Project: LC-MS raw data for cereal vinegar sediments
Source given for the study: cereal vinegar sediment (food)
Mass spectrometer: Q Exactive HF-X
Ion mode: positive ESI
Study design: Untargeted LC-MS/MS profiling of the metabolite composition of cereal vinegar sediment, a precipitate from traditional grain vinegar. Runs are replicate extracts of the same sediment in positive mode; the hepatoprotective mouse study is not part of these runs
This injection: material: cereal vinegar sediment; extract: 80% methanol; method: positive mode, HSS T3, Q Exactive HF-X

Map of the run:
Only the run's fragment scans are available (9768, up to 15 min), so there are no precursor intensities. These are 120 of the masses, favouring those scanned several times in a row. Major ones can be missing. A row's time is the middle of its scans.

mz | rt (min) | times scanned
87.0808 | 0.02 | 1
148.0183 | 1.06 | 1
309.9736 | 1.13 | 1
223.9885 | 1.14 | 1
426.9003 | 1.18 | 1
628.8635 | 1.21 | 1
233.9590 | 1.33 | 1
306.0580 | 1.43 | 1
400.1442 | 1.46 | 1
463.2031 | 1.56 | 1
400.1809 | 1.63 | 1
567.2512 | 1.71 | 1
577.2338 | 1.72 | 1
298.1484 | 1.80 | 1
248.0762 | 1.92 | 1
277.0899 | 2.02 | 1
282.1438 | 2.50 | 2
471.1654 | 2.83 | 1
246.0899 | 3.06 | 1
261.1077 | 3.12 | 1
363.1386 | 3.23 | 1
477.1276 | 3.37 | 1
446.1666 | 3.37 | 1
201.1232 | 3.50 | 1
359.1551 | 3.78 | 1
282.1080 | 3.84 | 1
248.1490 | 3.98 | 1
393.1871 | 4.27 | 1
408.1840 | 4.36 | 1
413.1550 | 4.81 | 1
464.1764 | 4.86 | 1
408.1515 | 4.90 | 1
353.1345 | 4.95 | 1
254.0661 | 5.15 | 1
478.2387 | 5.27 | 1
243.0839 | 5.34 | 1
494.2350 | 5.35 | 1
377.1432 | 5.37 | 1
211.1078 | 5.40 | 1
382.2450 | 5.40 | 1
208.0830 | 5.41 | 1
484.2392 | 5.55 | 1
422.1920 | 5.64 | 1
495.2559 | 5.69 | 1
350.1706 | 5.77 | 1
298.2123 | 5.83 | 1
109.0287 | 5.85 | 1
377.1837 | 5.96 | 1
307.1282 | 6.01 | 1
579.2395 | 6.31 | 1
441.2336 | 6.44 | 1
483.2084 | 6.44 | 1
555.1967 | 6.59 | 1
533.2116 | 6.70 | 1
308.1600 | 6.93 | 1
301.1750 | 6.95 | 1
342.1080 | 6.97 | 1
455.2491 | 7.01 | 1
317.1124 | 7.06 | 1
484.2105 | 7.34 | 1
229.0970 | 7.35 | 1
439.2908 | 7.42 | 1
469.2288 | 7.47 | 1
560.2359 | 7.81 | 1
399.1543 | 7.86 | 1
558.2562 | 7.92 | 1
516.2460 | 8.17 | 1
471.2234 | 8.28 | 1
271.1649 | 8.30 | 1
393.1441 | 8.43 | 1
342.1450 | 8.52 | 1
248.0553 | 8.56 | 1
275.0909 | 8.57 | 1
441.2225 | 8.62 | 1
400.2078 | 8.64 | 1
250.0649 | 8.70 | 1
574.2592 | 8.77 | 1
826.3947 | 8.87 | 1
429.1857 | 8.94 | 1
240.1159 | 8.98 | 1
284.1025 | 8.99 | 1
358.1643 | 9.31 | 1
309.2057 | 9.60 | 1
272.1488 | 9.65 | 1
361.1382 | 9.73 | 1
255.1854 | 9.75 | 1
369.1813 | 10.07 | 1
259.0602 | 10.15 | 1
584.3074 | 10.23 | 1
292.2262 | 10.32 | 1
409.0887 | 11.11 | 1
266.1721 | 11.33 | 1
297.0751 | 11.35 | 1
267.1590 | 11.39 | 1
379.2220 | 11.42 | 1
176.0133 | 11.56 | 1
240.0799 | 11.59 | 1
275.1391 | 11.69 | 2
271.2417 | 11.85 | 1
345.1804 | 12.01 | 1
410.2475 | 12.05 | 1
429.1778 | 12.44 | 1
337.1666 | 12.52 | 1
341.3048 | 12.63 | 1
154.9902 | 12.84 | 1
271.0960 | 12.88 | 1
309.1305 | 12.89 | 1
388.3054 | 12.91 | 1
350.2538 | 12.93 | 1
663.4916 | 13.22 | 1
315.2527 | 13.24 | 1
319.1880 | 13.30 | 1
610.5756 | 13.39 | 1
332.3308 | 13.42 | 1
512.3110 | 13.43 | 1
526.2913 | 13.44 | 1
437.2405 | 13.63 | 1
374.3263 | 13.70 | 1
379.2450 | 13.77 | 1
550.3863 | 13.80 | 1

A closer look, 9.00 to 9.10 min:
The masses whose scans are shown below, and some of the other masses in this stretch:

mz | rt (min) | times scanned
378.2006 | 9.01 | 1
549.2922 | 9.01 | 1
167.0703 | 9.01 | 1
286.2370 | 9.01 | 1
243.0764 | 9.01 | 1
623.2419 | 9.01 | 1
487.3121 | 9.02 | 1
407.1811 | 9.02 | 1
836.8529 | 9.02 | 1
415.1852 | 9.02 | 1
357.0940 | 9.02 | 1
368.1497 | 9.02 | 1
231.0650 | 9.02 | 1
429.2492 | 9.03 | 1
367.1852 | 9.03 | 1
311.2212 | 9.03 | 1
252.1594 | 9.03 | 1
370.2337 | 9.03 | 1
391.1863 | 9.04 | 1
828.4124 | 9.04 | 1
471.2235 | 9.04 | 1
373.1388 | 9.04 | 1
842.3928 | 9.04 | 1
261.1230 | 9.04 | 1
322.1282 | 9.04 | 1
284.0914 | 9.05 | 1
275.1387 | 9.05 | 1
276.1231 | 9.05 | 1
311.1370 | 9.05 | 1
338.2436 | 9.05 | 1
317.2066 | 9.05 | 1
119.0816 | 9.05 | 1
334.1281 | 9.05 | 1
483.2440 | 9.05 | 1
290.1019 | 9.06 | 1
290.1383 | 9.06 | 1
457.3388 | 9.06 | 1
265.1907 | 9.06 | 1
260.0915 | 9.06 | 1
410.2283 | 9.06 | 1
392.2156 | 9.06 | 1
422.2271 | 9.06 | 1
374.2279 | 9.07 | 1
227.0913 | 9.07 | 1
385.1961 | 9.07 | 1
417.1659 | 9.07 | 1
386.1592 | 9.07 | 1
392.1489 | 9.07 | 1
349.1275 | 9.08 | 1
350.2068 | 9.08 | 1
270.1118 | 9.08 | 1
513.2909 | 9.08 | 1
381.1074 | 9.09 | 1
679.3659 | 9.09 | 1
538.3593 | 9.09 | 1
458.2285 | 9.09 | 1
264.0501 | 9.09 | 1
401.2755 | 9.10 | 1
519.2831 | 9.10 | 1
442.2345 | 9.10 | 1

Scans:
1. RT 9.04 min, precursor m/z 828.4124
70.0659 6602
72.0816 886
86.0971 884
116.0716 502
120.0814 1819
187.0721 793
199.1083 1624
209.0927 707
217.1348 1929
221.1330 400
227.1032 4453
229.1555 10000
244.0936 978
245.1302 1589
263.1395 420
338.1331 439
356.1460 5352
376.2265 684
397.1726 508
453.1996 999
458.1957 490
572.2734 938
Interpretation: Fragments with one fitting formula: 120.0814 C8H10N+, 116.0716 C5H10NO2+, 86.0971 C5H12N+, 72.0816 C4H10N+, 70.0659 C4H8N+. Often a marker: 120.0814 (phenylalanine immonium), 70.0659 (proline immonium); isomers are possible.

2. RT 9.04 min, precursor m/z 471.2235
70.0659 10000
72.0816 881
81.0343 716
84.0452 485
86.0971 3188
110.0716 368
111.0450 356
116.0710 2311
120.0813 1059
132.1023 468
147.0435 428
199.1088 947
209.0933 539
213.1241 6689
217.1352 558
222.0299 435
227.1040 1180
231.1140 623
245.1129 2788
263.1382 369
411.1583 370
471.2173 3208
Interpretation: Best ion formula, uncertain: C24H31N4O6+.
Fragment ions:
231.1140 C13H15N2O2+
227.1040 C10H15N2O4+
217.1352 C13H17N2O+
213.1241 C10H17N2O3+
209.0933 C10H13N2O3+
199.1088 C9H15N2O3+
132.1023 C6H14NO2+
120.0813 C8H10N+
116.0710 C5H10NO2+
86.0971 C5H12N+
84.0452 C4H6NO+
81.0343 C5H5O+
72.0816 C4H10N+
70.0659 C4H8N+
Structure candidates for C24H30N4O6 [M+H]+, most likely first:
O=C1CCC(C(=O)NC(Cc2ccccc2)C(=O)N2CCCC2C(=O)N2CCCC2C(=O)O)N1 (in silico), p=0.13
not listed, p=0.87

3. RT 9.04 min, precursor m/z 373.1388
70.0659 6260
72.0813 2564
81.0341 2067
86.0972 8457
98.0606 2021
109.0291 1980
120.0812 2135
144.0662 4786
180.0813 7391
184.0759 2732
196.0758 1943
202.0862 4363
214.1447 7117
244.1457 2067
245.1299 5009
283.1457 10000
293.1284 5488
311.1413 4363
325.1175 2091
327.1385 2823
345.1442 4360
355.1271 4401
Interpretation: Best ion formula, uncertain: C19H21N2O6+.
Fragment ions:
311.1413 C18H19N2O3+ (CH2O3 lost)
283.1457 C17H19N2O2+ (C2H2O4 lost)
245.1299 C14H17N2O2+ (C5H4O4 lost)
202.0862 C12H12NO2+ (C7H9NO4 lost)
196.0758 C13H10NO+ (C6H11NO5 lost)
184.0759 C12H10NO+ (C7H11NO5 lost)
180.0813 C13H10N+ (C6H11NO6 lost)
144.0662 C6H10NO3+
120.0812 C8H10N+
109.0291 C6H5O2+
98.0606 C5H8NO+
86.0972 C5H12N+
81.0341 C5H5O+
72.0813 C4H10N+
70.0659 C4H8N+

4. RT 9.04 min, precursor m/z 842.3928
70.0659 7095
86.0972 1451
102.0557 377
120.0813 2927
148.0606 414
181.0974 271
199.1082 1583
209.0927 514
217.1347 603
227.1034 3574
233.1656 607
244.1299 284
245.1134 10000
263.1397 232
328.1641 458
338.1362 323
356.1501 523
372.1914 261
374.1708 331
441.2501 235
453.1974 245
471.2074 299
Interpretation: Fragments with one fitting formula: 120.0813 C8H10N+, 86.0972 C5H12N+, 70.0659 C4H8N+. Often a marker: 120.0813 (phenylalanine immonium), 70.0659 (proline immonium); isomers are possible.

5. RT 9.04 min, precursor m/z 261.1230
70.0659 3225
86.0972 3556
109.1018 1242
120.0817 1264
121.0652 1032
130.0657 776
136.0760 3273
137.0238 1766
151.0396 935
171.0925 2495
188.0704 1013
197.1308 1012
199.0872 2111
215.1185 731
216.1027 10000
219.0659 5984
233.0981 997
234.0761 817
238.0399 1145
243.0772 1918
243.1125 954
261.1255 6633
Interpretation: Tentatively cyclo(tyrosyl-prolyl), O=C1NC(Cc2ccc(O)cc2)C(=O)N2CCCC12 or a related isomer (C14H16N2O3, [M+H]+).
Fragment ions:
261.1255 precursor
216.1027 C13H14NO2+ (CH3NO lost)
215.1185 C13H15N2O+ (CH2O2 lost)
199.0872 C12H11N2O+ (C2H6O2 lost)
188.0704 C11H10NO2+ (C3H7NO lost)
171.0925 C11H11N2+ (C3H6O3 lost)
151.0396 C8H7O3+ (C6H10N2 lost)
137.0238 C7H5O3+ (C7H12N2 lost)
136.0760 C8H10NO+ (C6H7NO2 lost)
130.0657 C9H8N+ (C5H9NO3 lost)
121.0652 C8H9O+ (C6H8N2O2 lost)
120.0817 C8H10N+ (C6H7NO3 lost)
109.1018 C8H13+ (C6H4N2O3 lost)
86.0972 C5H12N+ (C9H5NO3 lost)
70.0659 C4H8N+ (C10H9NO3 lost)

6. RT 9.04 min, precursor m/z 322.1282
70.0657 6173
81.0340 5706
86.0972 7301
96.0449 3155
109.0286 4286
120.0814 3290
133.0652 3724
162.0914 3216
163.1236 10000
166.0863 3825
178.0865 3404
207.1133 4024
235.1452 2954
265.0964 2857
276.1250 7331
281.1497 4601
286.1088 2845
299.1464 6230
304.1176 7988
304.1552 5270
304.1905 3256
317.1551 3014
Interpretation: The ion is C16H20NO6+.
Fragment ions:
286.1088 C16H16NO4+ (2 H2O lost)
276.1250 C15H18NO4+ (CH2O2 lost)
265.0964 C13H15NO5+•
178.0865 C10H12NO2+ (C6H8O4 lost)
166.0863 C9H12NO2+ (C7H8O4 lost)
162.0914 C10H12NO+ (C6H8O5 lost)
133.0652 C9H9O+ (C7H11NO5 lost)
120.0814 C8H10N+
109.0286 C6H5O2+
96.0449 C5H6NO+
86.0972 C5H12N+
81.0340 C5H5O+
70.0657 C4H8N+

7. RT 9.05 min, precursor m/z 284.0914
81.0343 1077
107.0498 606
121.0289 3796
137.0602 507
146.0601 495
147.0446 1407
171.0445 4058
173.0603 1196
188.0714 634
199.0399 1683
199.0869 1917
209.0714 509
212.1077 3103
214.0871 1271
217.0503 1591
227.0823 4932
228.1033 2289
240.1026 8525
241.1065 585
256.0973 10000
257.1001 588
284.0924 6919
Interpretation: Best ion formula, uncertain: C16H14NO4+. This ion alone may not settle the call.
Fragment ions:
284.0924 precursor
256.0973 C15H14NO3+ (CO lost)
240.1026 C15H14NO2+ (CO2 lost)
228.1033 C14H14NO2+ (C2O2 lost)
217.0503 C12H9O4+ (C4H5N lost)
214.0871 C13H12NO2+ (C3H2O2 lost)
212.1077 C14H14NO+ (C2O3 lost)
199.0399 C12H7O3+ (C4H7NO lost)
188.0714 C11H10NO2+ (C5H4O2 lost)
173.0603 C11H9O2+ (C5H5NO2 lost)
171.0445 C11H7O2+ (C5H7NO2 lost)
147.0446 C9H7O2+ (C7H7NO2 lost)
146.0601 C9H8NO+ (C7H6O3 lost)
137.0602 C8H9O2+ (C8H5NO2 lost)
121.0289 C7H5O2+ (C9H9NO2 lost)
107.0498 C7H7O+ (C9H7NO3 lost)
81.0343 C5H5O+

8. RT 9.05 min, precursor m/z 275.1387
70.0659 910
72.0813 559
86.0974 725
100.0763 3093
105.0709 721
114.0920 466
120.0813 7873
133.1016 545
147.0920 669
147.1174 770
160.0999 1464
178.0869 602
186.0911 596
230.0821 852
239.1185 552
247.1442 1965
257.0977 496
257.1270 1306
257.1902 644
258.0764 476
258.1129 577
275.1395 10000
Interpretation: The ion is C15H19N2O3+.
Fragment ions:
275.1395 precursor
258.1129 C15H16NO3+ (NH3 lost)
247.1442 C14H19N2O2+ (CO lost)
239.1185 C15H15N2O+ (2 H2O lost)
230.0821 C13H12NO3+ (C2H7N lost)
178.0869 C10H12NO2+ (C5H7NO lost)
160.0999 C10H12N2+•
147.1174 C11H15+ (C4H4N2O3 lost)
147.0920 C9H11N2+ (C6H8O3 lost)
133.1016 C10H13+ (C5H6N2O3 lost)
120.0813 C8H10N+ (C7H9NO3 lost)
114.0920 C6H12NO+ (C9H7NO2 lost)
105.0709 C8H9+ (C7H10N2O3 lost)
100.0763 C5H10NO+ (C10H9NO2 lost)
86.0974 C5H12N+ (C10H7NO3 lost)
72.0813 C4H10N+
70.0659 C4H8N+

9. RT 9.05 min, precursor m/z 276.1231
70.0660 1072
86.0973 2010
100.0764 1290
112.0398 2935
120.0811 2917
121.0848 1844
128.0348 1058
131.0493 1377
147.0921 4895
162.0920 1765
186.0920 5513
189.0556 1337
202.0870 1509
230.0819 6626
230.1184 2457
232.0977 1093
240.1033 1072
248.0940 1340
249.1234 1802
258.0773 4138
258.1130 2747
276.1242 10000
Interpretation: The ion is C15H18NO4+.
Fragment ions:
276.1242 precursor
258.1130 C15H16NO3+ (H2O lost)
240.1033 C15H14NO2+ (2 H2O lost)
232.0977 C13H14NO3+ (C2H4O lost)
230.1184 C14H16NO2+ (CH2O2 lost)
230.0819 C13H12NO3+ (C2H6O lost)
202.0870 C12H12NO2+ (C3H6O2 lost)
189.0556 C11H9O3+ (C4H9NO lost)
186.0920 C12H12NO+ (C3H6O3 lost)
162.0920 C10H12NO+ (C5H6O3 lost)
131.0493 C9H7O+ (C6H11NO3 lost)
128.0348 C5H6NO3+ (C10H12O lost)
120.0811 C8H10N+ (C7H8O4 lost)
112.0398 C5H6NO2+ (C10H12O2 lost)
100.0764 C5H10NO+ (C10H8O3 lost)
86.0973 C5H12N+ (C10H6O4 lost)
70.0660 C4H8N+

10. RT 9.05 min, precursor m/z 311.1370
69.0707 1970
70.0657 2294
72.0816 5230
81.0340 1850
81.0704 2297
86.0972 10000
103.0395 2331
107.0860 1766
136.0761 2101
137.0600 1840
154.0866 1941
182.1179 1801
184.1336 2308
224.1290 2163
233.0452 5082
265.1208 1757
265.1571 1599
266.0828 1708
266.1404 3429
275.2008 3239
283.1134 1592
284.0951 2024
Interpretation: Fragments with one fitting formula: 154.0866 C8H12NO2+, 136.0761 C8H10NO+, 107.0860 C8H11+, 103.0395 C4H7O3+, 86.0972 C5H12N+, 81.0704 C6H9+, 81.0340 C5H5O+, 72.0816 C4H10N+, 70.0657 C4H8N+, 69.0707 C5H9+. Often a marker: 136.0761 (tyrosine immonium), 86.0972 (leucine or isoleucine immonium), 70.0657 (proline immonium); isomers are possible.

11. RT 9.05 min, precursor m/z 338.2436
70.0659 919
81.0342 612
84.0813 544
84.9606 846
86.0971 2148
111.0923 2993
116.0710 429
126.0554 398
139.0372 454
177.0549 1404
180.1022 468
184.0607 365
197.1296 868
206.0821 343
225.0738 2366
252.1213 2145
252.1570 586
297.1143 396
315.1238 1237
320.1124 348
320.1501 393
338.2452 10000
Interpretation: Best ion formula, uncertain: C18H32N3O3+. This ion alone may not settle the call.
Fragment ions:
338.2452 precursor
197.1296 C10H17N2O2+ (C8H15NO lost)
180.1022 C10H14NO2+ (C8H18N2O lost)
177.0549 C10H9O3+
126.0554 C6H8NO2+
116.0710 C5H10NO2+
111.0923 C6H11N2+
86.0971 C5H12N+
84.0813 C5H10N+
81.0342 C5H5O+
70.0659 C4H8N+

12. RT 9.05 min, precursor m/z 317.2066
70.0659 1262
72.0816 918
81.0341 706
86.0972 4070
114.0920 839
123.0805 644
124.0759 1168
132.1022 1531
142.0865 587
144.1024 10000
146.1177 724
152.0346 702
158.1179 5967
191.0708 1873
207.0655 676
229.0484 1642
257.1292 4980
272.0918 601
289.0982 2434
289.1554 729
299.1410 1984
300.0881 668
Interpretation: Best ion formula, uncertain: C15H29N2O5+. The call may need more than this one scan.
Fragment ions:
158.1179 C8H16NO2+ (C7H13NO3 lost)
152.0346 C7H6NO3+
146.1177 C7H16NO2+ (C8H13NO3 lost)
144.1024 C7H14NO2+ (C8H15NO3 lost)
142.0865 C7H12NO2+ (C8H17NO3 lost)
132.1022 C6H14NO2+ (C9H15NO3 lost)
124.0759 C7H10NO+ (C8H19NO4 lost)
123.0805 C8H11O+ (C7H18N2O4 lost)
114.0920 C6H12NO+
86.0972 C5H12N+
81.0341 C5H5O+
72.0816 C4H10N+
70.0659 C4H8N+

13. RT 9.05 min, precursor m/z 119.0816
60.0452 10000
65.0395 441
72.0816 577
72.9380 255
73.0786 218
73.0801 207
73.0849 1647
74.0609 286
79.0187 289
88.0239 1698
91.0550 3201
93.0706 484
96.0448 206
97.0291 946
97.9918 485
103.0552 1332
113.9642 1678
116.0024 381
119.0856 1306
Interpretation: Best ion formula, uncertain: C4H11N2O2+. The call may need more than this one scan.
Fragment ions:
60.0452 C2H6NO+ (C2H5NO lost)

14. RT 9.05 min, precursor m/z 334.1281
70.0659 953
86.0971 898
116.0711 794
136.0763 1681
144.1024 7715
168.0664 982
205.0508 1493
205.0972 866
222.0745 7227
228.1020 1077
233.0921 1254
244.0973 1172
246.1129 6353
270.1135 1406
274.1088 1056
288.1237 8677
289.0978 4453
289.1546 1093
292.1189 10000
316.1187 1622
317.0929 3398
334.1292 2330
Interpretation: Ion C17H20NO6+, likely [M+H]+ of C17H19NO6; structure open.
Fragment ions:
334.1292 precursor
316.1187 C17H18NO5+ (H2O lost)
292.1189 C15H18NO5+ (C2H2O lost)
288.1237 C16H18NO4+ (CH2O2 lost)
274.1088 C15H16NO4+ (C2H4O2 lost)
270.1135 C16H16NO3+ (CH2O2 + H2O lost)
246.1129 C14H16NO3+ (C3H4O3 lost)
244.0973 C14H14NO3+ (C3H6O3 lost)
228.1020 C14H14NO2+ (C3H6O4 lost)
205.0508 C11H9O4+ (C6H11NO2 lost)
168.0664 C8H10NO3+ (C9H10O3 lost)
144.1024 C7H14NO2+ (C10H6O4 lost)
136.0763 C8H10NO+ (C9H10O5 lost)
116.0711 C5H10NO2+
86.0971 C5H12N+
70.0659 C4H8N+

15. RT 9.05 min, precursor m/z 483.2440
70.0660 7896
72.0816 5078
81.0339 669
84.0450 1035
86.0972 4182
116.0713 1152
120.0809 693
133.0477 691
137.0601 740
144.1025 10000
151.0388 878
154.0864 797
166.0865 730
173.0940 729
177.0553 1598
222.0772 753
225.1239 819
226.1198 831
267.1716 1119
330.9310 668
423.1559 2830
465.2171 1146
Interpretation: Fragments with one fitting formula: 154.0864 C8H12NO2+, 144.1025 C7H14NO2+, 120.0809 C8H10N+, 116.0713 C5H10NO2+, 86.0972 C5H12N+, 84.0450 C4H6NO+, 81.0339 C5H5O+, 72.0816 C4H10N+, 70.0660 C4H8N+. Often a marker: 86.0972 (leucine or isoleucine immonium), 70.0660 (proline immonium); isomers are possible.

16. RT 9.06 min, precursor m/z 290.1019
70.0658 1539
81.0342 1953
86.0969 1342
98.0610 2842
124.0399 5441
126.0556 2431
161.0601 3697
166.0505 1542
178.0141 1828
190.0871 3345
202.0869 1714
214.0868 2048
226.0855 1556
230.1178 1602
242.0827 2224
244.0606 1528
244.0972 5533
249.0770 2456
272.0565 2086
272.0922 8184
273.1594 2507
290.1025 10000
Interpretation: The ion is C15H16NO5+.
Fragment ions:
290.1025 precursor
272.0922 C15H14NO4+ (H2O lost)
249.0770 C13H13O5+ (C2H3N lost)
244.0972 C14H14NO3+ (CH2O2 lost)
244.0606 C13H10NO4+ (C2H6O lost)
242.0827 C14H12NO3+ (CH4O2 lost)
226.0855 C11H14O5+•
214.0868 C13H12NO2+ (C2H4O3 lost)
202.0869 C12H12NO2+ (C3H4O3 lost)
190.0871 C11H12NO2+ (C4H4O3 lost)
166.0505 C8H8NO3+ (C7H8O2 lost)
161.0601 C10H9O2+ (C5H7NO3 lost)
126.0556 C6H8NO2+ (C9H8O3 lost)
124.0399 C6H6NO2+ (C9H10O3 lost)
98.0610 C5H8NO+ (C10H8O4 lost)
81.0342 C5H5O+
70.0658 C4H8N+

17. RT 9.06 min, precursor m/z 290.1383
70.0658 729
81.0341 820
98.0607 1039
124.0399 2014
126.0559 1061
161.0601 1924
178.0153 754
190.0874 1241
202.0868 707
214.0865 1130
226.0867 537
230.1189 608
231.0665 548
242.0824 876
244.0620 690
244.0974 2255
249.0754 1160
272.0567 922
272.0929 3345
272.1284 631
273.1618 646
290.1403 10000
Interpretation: The ion is C16H20NO4+. This scan alone may not settle the call.
Fragment ions:
290.1403 precursor
272.1284 C16H18NO3+ (H2O lost)
244.0974 C14H14NO3+ (C2H6O lost)
242.0824 C14H12NO3+
231.0665 C13H11O4+ (C3H9N lost)
230.1189 C14H16NO2+ (C2H4O2 lost)
226.0867 C14H12NO2+
214.0865 C13H12NO2+ (C3H8O2 lost)
202.0868 C12H12NO2+ (C4H8O2 lost)
190.0874 C11H12NO2+ (C5H8O2 lost)
161.0601 C10H9O2+ (C6H11NO2 lost)
126.0559 C6H8NO2+ (C10H12O2 lost)
124.0399 C6H6NO2+ (C10H14O2 lost)
98.0607 C5H8NO+ (C11H12O3 lost)
81.0341 C5H5O+
70.0658 C4H8N+

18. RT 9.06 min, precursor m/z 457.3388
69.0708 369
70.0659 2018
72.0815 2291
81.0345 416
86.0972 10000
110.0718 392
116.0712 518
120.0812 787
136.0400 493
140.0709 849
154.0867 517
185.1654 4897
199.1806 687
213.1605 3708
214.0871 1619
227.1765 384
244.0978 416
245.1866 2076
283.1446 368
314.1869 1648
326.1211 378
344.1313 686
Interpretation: Ion C23H45N4O5+, likely [M+H]+ of C23H44N4O5; structure open.
Fragment ions:
245.1866 C12H25N2O3+
244.0978 C14H14NO3+
214.0871 C13H12NO2+
213.1605 C11H21N2O2+
199.1806 C11H23N2O+
185.1654 C10H21N2O+
154.0867 C8H12NO2+
140.0709 C7H10NO2+
136.0400 C7H6NO2+
120.0812 C8H10N+
116.0712 C5H10NO2+
86.0972 C5H12N+
81.0345 C5H5O+
72.0815 C4H10N+
70.0659 C4H8N+

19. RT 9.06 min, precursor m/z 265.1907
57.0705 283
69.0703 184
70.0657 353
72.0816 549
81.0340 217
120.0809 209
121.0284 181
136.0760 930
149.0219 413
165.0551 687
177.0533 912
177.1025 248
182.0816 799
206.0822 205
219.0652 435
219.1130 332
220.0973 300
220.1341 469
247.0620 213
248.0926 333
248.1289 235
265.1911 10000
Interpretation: Best ion formula, uncertain: C15H25N2O2+.

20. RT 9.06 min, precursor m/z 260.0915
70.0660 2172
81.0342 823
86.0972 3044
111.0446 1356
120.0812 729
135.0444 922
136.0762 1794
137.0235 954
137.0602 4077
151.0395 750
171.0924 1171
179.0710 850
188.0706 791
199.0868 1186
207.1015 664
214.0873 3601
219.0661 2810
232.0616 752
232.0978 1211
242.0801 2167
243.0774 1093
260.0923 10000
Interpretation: The ion is C14H14NO4+.
Fragment ions:
260.0923 precursor
232.0978 C13H14NO3+ (CO lost)
232.0616 C12H10NO4+ (C2H4 lost)
219.0661 C12H11O4+ (C2H3N lost)
214.0873 C13H12NO2+ (CH2O2 lost)
188.0706 C11H10NO2+ (C3H4O2 lost)
179.0710 C10H11O3+ (C4H3NO lost)
151.0395 C8H7O3+ (C6H7NO lost)
137.0602 C8H9O2+ (C6H5NO2 lost)
137.0235 C7H5O3+ (C7H9NO lost)
136.0762 C8H10NO+ (C6H4O3 lost)
135.0444 C8H7O2+ (C6H7NO2 lost)
120.0812 C8H10N+ (C6H4O4 lost)
111.0446 C6H7O2+ (C8H7NO2 lost)
81.0342 C5H5O+ (C9H9NO3 lost)
70.0660 C4H8N+ (C10H6O4 lost)

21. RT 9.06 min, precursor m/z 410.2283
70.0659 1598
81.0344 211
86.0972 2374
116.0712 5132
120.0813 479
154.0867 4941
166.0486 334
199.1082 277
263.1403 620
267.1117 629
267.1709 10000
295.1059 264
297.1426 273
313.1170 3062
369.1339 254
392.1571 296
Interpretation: Fragments with one fitting formula: 154.0867 C8H12NO2+, 116.0712 C5H10NO2+, 86.0972 C5H12N+, 70.0659 C4H8N+. Often a marker: 86.0972 (leucine or isoleucine immonium), 70.0659 (proline immonium); isomers are possible. Formula candidates: C20H32N3O6+, score 0.46.

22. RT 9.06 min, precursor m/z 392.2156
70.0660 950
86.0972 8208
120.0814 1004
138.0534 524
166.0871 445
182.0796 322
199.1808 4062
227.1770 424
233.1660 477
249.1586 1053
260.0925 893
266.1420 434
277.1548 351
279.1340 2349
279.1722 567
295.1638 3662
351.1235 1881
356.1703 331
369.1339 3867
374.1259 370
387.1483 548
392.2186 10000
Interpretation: Fragments with one fitting formula: 166.0871 C9H12NO2+, 120.0814 C8H10N+, 86.0972 C5H12N+. Often a marker: 86.0972 (leucine or isoleucine immonium); isomers are possible.

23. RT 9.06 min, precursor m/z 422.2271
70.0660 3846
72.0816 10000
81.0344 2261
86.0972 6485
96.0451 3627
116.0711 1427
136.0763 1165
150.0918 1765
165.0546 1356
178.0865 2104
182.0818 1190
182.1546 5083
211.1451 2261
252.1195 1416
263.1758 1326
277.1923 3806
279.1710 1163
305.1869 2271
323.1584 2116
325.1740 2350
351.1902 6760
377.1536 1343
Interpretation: Fragments with one fitting formula: 150.0918 C9H12NO+, 136.0763 C8H10NO+, 116.0711 C5H10NO2+, 96.0451 C5H6NO+, 86.0972 C5H12N+, 81.0344 C5H5O+, 72.0816 C4H10N+. Often a marker: 86.0972 (leucine or isoleucine immonium); isomers are possible.

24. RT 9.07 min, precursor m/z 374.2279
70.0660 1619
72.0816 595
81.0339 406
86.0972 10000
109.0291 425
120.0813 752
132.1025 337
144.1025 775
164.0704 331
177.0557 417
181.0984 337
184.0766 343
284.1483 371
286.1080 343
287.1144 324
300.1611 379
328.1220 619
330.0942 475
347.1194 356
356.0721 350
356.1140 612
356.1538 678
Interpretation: Ion C17H32N3O6+, likely [M+H]+ of C17H31N3O6; structure open. This scan alone may not settle the call.
Fragment ions:
177.0557 C10H9O3+
144.1025 C7H14NO2+
120.0813 C8H10N+
109.0291 C6H5O2+
86.0972 C5H12N+
81.0339 C5H5O+
72.0816 C4H10N+
70.0660 C4H8N+

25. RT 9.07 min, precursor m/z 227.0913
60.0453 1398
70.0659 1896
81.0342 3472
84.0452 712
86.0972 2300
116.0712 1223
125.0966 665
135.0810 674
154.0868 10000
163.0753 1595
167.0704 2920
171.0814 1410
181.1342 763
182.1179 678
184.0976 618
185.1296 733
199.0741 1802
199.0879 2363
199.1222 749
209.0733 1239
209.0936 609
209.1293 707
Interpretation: Mass differences fit C2H4O2 to 167.0704, CH2O2 + H2O to 163.0753, C6H10O4 to 81.0342. Fragments with one fitting formula: 154.0868 C8H12NO2+, 135.0810 C9H11O+, 125.0966 C8H13O+, 116.0712 C5H10NO2+, 84.0452 C4H6NO+, 81.0342 C5H5O+, 70.0659 C4H8N+. Often a marker: 70.0659 (proline immonium); isomers are possible.

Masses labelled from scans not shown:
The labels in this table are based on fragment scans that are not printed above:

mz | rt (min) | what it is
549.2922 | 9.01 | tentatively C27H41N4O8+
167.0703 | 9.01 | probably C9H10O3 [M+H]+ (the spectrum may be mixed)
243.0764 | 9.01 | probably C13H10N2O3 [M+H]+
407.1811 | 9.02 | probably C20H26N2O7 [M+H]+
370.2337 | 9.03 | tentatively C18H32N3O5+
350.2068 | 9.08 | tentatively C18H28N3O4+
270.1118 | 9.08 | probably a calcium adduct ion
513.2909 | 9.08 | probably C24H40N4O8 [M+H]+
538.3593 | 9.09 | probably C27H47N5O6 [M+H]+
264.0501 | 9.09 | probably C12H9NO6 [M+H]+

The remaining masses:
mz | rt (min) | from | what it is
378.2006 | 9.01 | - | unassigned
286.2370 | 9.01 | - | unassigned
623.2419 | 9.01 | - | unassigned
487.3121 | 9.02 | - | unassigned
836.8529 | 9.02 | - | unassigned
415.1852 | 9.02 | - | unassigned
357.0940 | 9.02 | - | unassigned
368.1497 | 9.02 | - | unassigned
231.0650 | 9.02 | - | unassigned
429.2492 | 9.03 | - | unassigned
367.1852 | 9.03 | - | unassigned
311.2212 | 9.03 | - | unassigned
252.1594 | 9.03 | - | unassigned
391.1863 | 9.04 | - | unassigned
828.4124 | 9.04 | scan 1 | unassigned
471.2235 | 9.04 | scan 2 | tentatively C24H31N4O6+
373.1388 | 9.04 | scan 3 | tentatively C19H21N2O6+
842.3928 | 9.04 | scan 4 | unassigned
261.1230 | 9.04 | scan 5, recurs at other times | tentatively cyclo(tyrosyl-prolyl) or an isomer, C14H16N2O3 [M+H]+ (perhaps background, or a peak's tail)
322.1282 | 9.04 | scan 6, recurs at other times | C16H20NO6+ (perhaps background, or a peak's tail)
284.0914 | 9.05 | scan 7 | tentatively C16H14NO4+
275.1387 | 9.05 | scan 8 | C15H19N2O3+
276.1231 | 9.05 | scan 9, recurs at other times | C15H18NO4+ (perhaps background, or a peak's tail)
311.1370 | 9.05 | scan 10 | unassigned
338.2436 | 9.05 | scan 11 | tentatively C18H32N3O3+
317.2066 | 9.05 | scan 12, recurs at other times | tentatively C15H29N2O5+ (perhaps background, or a peak's tail)
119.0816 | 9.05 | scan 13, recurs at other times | tentatively C4H11N2O2+ (perhaps background, or a peak's tail)
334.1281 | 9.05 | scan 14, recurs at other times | probably C17H19NO6 [M+H]+ (perhaps background, or a peak's tail)
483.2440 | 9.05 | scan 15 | unassigned
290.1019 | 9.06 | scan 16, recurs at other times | C15H16NO5+ (perhaps background, or a peak's tail)
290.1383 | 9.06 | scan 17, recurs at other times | probably C16H20NO4+ (perhaps background, or a peak's tail)
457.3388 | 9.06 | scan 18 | probably C23H44N4O5 [M+H]+
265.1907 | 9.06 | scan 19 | tentatively C15H25N2O2+
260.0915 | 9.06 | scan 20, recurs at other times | C14H14NO4+ (perhaps background, or a peak's tail)
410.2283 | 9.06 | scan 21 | unassigned
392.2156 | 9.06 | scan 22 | unassigned
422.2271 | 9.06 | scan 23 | unassigned
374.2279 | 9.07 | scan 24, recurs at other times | probably C17H31N3O6 [M+H]+ (perhaps background, or a peak's tail)
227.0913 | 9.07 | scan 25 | unassigned
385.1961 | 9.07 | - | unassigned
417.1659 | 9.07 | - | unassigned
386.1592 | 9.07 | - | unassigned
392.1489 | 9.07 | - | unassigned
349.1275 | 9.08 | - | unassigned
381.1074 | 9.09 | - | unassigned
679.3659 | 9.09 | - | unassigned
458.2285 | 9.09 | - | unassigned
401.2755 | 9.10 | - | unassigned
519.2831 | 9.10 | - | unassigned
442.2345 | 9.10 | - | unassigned